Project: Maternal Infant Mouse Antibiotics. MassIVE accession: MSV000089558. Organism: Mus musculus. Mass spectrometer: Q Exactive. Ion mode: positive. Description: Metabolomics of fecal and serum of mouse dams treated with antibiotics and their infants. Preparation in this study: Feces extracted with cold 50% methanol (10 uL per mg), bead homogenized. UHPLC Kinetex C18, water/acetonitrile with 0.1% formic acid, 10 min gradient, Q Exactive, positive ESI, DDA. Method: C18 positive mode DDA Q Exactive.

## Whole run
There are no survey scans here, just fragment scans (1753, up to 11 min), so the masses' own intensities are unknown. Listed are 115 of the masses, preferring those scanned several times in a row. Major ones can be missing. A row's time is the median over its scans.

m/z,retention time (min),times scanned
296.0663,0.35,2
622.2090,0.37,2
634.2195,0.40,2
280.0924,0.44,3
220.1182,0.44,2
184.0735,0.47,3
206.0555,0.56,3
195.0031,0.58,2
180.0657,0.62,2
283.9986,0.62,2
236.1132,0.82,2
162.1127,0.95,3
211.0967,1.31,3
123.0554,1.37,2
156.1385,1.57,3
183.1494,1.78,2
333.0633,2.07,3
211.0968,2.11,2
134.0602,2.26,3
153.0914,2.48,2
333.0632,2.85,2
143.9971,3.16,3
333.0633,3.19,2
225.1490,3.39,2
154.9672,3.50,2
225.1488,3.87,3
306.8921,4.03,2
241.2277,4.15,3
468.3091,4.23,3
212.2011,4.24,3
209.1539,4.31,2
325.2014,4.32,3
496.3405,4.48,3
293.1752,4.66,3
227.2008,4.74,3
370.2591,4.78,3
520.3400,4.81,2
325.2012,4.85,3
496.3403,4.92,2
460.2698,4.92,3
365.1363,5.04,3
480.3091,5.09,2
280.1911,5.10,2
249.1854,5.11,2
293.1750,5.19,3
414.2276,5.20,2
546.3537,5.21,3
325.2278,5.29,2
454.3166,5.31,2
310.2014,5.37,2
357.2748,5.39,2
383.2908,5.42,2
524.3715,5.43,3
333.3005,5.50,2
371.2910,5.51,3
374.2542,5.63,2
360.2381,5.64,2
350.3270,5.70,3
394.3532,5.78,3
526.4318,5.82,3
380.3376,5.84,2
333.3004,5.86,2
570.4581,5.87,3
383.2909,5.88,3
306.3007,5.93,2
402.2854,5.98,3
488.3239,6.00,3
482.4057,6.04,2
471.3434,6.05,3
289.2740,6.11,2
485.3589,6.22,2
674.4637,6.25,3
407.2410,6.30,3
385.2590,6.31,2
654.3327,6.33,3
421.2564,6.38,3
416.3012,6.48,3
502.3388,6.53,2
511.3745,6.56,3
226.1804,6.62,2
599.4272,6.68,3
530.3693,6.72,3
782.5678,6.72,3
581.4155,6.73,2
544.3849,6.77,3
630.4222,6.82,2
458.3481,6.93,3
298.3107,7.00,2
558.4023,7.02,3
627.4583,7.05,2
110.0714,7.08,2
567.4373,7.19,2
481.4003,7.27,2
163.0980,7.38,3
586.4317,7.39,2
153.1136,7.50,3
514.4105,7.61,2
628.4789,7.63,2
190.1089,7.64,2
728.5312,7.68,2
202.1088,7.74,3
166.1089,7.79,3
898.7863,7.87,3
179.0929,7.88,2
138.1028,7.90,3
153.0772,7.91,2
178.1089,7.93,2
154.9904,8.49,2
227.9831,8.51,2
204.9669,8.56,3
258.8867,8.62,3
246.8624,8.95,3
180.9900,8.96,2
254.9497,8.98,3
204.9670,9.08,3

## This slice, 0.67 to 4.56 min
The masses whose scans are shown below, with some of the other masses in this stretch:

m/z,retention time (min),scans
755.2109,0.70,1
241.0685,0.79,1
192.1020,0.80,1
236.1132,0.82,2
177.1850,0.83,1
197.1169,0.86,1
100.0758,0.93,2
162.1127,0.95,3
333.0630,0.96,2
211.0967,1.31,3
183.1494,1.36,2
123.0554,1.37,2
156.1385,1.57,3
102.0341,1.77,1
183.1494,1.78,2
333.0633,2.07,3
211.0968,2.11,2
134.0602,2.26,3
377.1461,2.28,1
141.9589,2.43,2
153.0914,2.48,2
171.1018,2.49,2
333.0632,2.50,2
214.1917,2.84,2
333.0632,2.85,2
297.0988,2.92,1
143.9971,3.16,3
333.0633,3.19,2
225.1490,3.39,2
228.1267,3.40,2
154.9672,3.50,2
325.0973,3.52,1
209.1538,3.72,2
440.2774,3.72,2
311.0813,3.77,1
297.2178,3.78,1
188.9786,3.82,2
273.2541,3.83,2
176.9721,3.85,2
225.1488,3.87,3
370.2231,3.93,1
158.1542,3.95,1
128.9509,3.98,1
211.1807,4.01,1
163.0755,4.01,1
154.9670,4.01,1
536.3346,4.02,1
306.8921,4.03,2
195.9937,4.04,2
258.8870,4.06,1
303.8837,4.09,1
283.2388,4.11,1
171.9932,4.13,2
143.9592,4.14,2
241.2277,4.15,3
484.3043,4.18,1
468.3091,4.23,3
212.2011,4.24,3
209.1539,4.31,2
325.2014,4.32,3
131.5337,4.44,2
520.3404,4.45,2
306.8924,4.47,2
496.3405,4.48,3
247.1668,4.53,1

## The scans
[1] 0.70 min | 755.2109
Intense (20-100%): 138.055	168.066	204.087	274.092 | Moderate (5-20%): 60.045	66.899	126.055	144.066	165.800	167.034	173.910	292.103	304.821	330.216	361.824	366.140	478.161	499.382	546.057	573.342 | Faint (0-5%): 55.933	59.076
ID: Low-mass fragments fit 168.066 C8H10NO3+, 144.066 C6H10NO3+, 138.055 C7H8NO2+, 126.055 C6H8NO2+, 60.045 C2H6NO+. Formula candidates: C27H39N4O21+ 0.11.

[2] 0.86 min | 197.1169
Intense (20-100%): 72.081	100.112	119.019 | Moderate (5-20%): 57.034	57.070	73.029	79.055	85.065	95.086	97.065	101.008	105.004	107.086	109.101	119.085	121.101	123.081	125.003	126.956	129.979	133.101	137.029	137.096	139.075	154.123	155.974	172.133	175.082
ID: Mass differences fit C2H4O2 to 137.096. Low-mass fragments fit 139.075 C8H11O2+, 137.096 C9H13O+, 133.101 C10H13+, 123.081 C8H11O+, 121.101 C9H13+, 119.085 C9H11+, 109.101 C8H13+, 107.086 C8H11+, 97.065 C6H9O+, 95.086 C7H11+, 85.065 C5H9O+, 79.055 C6H7+, 73.029 C3H5O2+, 72.081 C4H10N+, 57.070 C4H9+.

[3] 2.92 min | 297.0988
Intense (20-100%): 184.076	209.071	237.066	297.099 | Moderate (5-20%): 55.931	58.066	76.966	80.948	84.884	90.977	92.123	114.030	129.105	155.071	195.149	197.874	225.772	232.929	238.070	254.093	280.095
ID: Mass differences fit HNCO to 254.093. Low-mass fragments fit 155.071 C8H11O3+. Formula candidates: C15H13N4O3+ 0.47.

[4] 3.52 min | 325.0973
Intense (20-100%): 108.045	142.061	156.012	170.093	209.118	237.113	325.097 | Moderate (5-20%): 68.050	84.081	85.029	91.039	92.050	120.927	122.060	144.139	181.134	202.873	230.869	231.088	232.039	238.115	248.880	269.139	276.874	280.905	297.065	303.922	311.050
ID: Likely formula C13H16N4O4S ([M+H]+, ion C13H17N4O4S+). (p = 0.80). Class: Benzene and substituted derivatives.
Ranked candidates for C13H16N4O4S [M+H]+: CCOCn1ccc(NS(=O)(=O)c2ccc(N)cc2)nc1=O 14%; CCOc1ncnc(NS(=O)(=O)c2ccc(N)cc2)c1OC 4%; something else 82%
Peaks: 68.050 C4H6N+; 84.081 C5H10N+; 85.029 C4H5O2+; 91.039 C3H7O3+; 92.050 C6H6N+; 108.045 C6H6NO+; 122.060 C7H8NO+; 142.061 C5H8N3O2+ loss of C8H9NO2S; 156.012 C6H6NO2S+ loss of C7H11N3O2; 170.093 C7H12N3O2+ loss of C6H5NO2S; 181.134 C10H17N2O+ loss of C3N2O3S; 231.088 C11H11N4O2+ loss of C2H6O2S; 232.039 C7H10N3O4S+ loss of C6H7N; 297.065 C11H13N4O4S+ loss of C2H4; 325.097 C13H17N4O4S+ (precursor)

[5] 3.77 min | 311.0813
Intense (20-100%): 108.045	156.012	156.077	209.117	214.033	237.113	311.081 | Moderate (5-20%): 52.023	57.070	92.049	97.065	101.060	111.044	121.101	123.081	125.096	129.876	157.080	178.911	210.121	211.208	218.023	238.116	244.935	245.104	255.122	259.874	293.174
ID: [M+H]+ of C12H14N4O4S; best candidate, uncertain: Sulfadimethoxine, COc1cc(NS(=O)(=O)c2ccc(N)cc2)nc(OC)n1. (p = 0.69). Class: Benzene and substituted derivatives.
Ranked candidates for C12H14N4O4S [M+H]+: Sulfadimethoxine, COc1cc(NS(=O)(=O)c2ccc(N)cc2)nc(OC)n1 69%; sulphamoprine, COc1cc(OC)nc(NS(=O)(=O)c2ccc(N)cc2)n1 19%; Sulfadoxine, COc1ncnc(NS(=O)(=O)c2ccc(N)cc2)c1OC 5%; something else 7%
Peaks: 57.070 C4H9+; 92.049 C6H6N+; 97.065 C6H9O+; 101.060 C5H9O2+; 108.045 C6H6NO+; 111.044 C6H7O2+; 121.101 C9H13+ loss of C3H2N4O4S; 123.081 C8H11O+ loss of C4H4N4O3S; 125.096 C8H13O+ loss of C4H2N4O3S; 156.012 C6H6NO2S+ loss of C6H9N3O2; 156.077 C6H10N3O2+ loss of C6H5NO2S; 218.023 C6H8N3O4S+ loss of C6H7N; 245.104 C12H13N4O2+ loss of H2O2S; 311.081 C12H15N4O4S+ (precursor)

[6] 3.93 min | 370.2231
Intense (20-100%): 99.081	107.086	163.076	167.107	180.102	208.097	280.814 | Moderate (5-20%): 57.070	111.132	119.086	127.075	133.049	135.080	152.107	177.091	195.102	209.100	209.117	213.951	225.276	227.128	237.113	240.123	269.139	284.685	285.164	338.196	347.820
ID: Ion formula probably C19H32NO6+. The call may need more than this one scan. (p = 0.63).
Peaks: 57.070 C4H9+; 99.081 C6H11O+; 107.086 C8H11+; 119.086 C9H11+; 127.075 C7H11O2+; 133.049 C5H9O4+; 135.080 C9H11O+; 152.107 C9H14NO+; 163.076 C10H11O2+; 167.107 C10H15O2+; 177.091 C11H13O2+ loss of C8H19NO4; 180.102 C10H14NO2+ loss of C9H18O4; 195.102 C11H15O3+ loss of C8H17NO3; 208.097 C11H14NO3+ loss of C8H18O3; 209.117 C12H17O3+ loss of C7H15NO3; 227.128 C12H19O4+ loss of C7H13NO2; 237.113 C13H17O4+ loss of C6H15NO2; 240.123 C12H18NO4+ loss of C7H14O2; 269.139 C14H21O5+ loss of C5H11NO; 338.196 C18H28NO5+ loss of CH4O

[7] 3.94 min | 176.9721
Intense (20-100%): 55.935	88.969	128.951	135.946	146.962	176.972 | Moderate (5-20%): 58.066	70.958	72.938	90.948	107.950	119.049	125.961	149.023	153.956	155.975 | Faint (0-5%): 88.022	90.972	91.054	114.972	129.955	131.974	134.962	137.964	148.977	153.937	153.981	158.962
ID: Likely inorganic or metal-containing ion. (p = 0.80)

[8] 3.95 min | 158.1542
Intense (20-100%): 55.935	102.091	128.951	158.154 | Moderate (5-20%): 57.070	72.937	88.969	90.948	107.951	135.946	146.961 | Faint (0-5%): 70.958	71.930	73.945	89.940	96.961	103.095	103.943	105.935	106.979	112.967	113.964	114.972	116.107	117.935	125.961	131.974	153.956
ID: Likely formula C9H19NO ([M+H]+, ion C9H20NO+).

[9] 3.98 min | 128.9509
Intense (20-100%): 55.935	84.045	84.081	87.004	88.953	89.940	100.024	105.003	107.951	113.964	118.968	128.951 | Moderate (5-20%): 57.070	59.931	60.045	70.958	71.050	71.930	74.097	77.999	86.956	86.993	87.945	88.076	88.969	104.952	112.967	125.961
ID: Unassigned.

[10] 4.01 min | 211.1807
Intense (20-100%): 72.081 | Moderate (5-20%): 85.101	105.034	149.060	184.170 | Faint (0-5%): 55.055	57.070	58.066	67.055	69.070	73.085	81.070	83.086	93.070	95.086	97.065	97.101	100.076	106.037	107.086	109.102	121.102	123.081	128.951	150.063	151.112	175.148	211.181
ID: Likely formula C12H22N2O ([M+H]+, ion C12H23N2O+). (p = 0.83).
Peaks: 72.081 C4H10N+ loss of C8H13NO; 85.101 C6H13+ loss of C6H10N2O; 105.034 C7H5O+; 184.170 C11H22NO+ loss of HCN; 211.181 C12H23N2O+ (precursor)

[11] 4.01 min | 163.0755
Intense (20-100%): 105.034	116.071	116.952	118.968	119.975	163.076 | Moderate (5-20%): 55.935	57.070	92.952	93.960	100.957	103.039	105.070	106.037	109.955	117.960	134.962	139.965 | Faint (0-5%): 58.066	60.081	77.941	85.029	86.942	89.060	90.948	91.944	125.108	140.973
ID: Composition C10H11O2+; not identified further.

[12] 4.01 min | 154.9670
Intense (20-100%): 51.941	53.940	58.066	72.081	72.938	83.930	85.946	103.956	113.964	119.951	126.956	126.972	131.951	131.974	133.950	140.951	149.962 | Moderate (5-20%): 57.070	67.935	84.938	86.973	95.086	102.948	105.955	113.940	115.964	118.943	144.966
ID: Likely inorganic or metal-containing ion. (p = 0.80)

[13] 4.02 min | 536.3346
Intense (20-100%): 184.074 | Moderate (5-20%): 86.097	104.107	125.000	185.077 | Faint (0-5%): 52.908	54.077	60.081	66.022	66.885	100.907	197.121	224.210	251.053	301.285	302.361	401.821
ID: Likely formula C26H50NO8P ([M+H]+, ion C26H51NO8P+). (p = 0.86). Class: Glycerophospholipids.
Peaks: 86.097 C5H12N+; 104.107 C5H14NO+; 125.000 C2H6O4P+; 184.074 C5H15NO4P+

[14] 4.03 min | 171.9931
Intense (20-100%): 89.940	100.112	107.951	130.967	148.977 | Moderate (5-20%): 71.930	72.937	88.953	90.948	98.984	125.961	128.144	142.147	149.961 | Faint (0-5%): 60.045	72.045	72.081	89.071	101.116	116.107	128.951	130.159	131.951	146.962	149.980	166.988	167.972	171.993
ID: Likely inorganic or metal-containing ion. (p = 0.80)

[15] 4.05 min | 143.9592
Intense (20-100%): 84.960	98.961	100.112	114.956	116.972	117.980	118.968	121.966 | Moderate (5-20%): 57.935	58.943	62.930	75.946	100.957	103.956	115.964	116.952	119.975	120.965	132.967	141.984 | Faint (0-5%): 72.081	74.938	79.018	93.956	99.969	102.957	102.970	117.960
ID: Likely inorganic or metal-containing ion. (p = 0.80)

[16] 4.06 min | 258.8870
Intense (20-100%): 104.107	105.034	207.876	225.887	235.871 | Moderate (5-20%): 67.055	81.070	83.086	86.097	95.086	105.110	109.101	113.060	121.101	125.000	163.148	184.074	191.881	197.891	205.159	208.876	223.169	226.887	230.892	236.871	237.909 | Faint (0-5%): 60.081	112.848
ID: Probably not a sample metabolite as such: iron adduct ion, Fe2C4H5NO5+. This scan alone may not settle the call. (p = 0.75)

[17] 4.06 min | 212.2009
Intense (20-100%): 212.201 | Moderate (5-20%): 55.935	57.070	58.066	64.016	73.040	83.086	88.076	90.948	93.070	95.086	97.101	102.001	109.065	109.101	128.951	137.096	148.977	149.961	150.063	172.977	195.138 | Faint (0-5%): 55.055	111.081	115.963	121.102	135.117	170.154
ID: Ion formula probably C13H26NO+. This scan alone may not settle the call.

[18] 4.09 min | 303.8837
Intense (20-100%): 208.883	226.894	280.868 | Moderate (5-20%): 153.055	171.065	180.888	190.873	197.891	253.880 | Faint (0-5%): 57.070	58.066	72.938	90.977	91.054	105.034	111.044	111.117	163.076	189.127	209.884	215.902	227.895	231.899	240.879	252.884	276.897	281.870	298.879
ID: Likely inorganic or metal-containing ion. (p = 0.80)

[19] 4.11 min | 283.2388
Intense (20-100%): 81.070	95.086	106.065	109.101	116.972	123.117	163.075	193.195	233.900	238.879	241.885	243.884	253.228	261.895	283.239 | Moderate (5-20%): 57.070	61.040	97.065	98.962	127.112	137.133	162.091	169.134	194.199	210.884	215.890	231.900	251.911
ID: Ion formula probably C16H31N2O2+. This scan alone may not settle the call.

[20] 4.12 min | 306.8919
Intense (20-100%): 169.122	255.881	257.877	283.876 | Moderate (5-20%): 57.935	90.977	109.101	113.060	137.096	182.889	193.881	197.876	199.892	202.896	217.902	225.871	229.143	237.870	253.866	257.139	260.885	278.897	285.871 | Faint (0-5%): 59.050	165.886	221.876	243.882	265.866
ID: Likely inorganic or metal-containing ion. (p = 0.80)

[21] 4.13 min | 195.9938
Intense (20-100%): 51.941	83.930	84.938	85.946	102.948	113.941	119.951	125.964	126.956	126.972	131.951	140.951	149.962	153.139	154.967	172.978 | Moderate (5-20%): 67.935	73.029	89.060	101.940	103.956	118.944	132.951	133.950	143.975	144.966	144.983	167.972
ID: Likely inorganic or metal-containing ion. (p = 0.80)

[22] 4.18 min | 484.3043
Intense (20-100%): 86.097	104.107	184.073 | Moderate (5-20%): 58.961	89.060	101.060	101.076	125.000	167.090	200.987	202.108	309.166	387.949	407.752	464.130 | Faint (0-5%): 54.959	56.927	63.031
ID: Tentatively the lipid LPC 14:0;O (C22H46NO8P, [M+H]+). (p = 0.90).
Peaks: 86.097 C5H12N+; 89.060 C4H9O2+; 101.060 C5H9O2+; 104.107 C5H14NO+; 125.000 C2H6O4P+; 184.073 C5H15NO4P+; 202.108 C9H16NO4+

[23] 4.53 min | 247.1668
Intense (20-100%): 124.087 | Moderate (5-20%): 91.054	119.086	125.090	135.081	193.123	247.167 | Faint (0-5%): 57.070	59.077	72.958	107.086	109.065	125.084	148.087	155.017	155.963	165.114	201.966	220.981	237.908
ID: Ion formula probably C12H19N6+. This scan alone may not settle the call. (p = 0.90).
Peaks: 91.054 C7H7+ loss of C5H12N6; 124.087 C6H10N3+ loss of C6H9N3; 148.087 C8H10N3+ loss of C4H9N3; 247.167 C12H19N6+ (precursor)

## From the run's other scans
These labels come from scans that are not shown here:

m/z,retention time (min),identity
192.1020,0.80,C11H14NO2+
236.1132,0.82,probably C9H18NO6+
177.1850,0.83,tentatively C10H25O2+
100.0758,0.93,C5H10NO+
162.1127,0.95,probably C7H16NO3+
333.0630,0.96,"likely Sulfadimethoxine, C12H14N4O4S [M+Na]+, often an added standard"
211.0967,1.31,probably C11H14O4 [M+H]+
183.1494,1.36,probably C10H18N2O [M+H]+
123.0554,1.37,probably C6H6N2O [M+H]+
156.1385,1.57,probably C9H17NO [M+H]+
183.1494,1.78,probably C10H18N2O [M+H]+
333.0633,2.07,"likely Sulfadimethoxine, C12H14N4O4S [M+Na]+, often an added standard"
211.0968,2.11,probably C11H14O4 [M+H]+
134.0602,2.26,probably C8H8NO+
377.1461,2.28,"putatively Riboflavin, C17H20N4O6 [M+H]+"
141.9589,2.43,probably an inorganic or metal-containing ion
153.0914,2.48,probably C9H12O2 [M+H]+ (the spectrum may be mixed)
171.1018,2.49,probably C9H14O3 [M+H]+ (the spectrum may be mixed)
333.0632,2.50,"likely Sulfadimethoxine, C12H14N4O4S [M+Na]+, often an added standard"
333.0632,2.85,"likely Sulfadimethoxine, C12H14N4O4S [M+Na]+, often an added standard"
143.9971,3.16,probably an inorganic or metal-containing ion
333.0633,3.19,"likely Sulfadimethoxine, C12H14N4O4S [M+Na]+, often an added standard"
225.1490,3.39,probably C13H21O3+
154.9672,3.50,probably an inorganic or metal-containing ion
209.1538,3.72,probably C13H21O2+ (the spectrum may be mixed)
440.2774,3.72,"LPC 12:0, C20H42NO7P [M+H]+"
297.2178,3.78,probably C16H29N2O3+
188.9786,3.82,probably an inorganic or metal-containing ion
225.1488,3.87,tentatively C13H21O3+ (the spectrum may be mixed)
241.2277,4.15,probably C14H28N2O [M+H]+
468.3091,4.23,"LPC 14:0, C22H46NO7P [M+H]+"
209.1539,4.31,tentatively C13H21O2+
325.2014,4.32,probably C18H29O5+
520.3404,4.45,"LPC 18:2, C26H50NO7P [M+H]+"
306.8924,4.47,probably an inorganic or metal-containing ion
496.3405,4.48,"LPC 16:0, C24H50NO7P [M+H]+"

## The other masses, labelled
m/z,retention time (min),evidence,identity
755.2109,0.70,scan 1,unknown
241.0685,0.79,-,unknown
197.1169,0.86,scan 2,unknown
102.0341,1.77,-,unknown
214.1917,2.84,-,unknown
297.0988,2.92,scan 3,unknown
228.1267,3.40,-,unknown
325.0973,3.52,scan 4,probably C13H16N4O4S [M+H]+
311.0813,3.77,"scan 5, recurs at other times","tentatively Sulfadimethoxine, C12H14N4O4S [M+H]+, often an added standard (perhaps background, or a peak's tail)"
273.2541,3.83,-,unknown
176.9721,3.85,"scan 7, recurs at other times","probably an inorganic or metal-containing ion (perhaps background, or a peak's tail)"
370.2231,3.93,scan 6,tentatively C19H32NO6+
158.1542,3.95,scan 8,probably C9H19NO [M+H]+
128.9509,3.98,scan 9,unknown
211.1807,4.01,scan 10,probably C12H22N2O [M+H]+
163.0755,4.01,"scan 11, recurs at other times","probably C10H11O2+ (perhaps background, or a peak's tail)"
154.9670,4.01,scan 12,probably an inorganic or metal-containing ion
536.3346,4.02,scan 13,probably C26H50NO8P [M+H]+
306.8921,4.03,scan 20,probably an inorganic or metal-containing ion
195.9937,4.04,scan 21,probably an inorganic or metal-containing ion
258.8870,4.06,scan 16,probably an iron adduct ion
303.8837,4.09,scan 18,probably an inorganic or metal-containing ion
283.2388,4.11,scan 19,tentatively C16H31N2O2+
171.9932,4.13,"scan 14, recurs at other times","probably an inorganic or metal-containing ion (perhaps background, or a peak's tail)"
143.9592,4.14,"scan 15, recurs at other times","probably an inorganic or metal-containing ion (perhaps background, or a peak's tail)"
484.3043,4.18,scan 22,"tentatively LPC 14:0;O, C22H46NO8P [M+H]+"
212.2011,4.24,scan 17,tentatively C13H26NO+
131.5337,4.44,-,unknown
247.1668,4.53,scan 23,tentatively C12H19N6+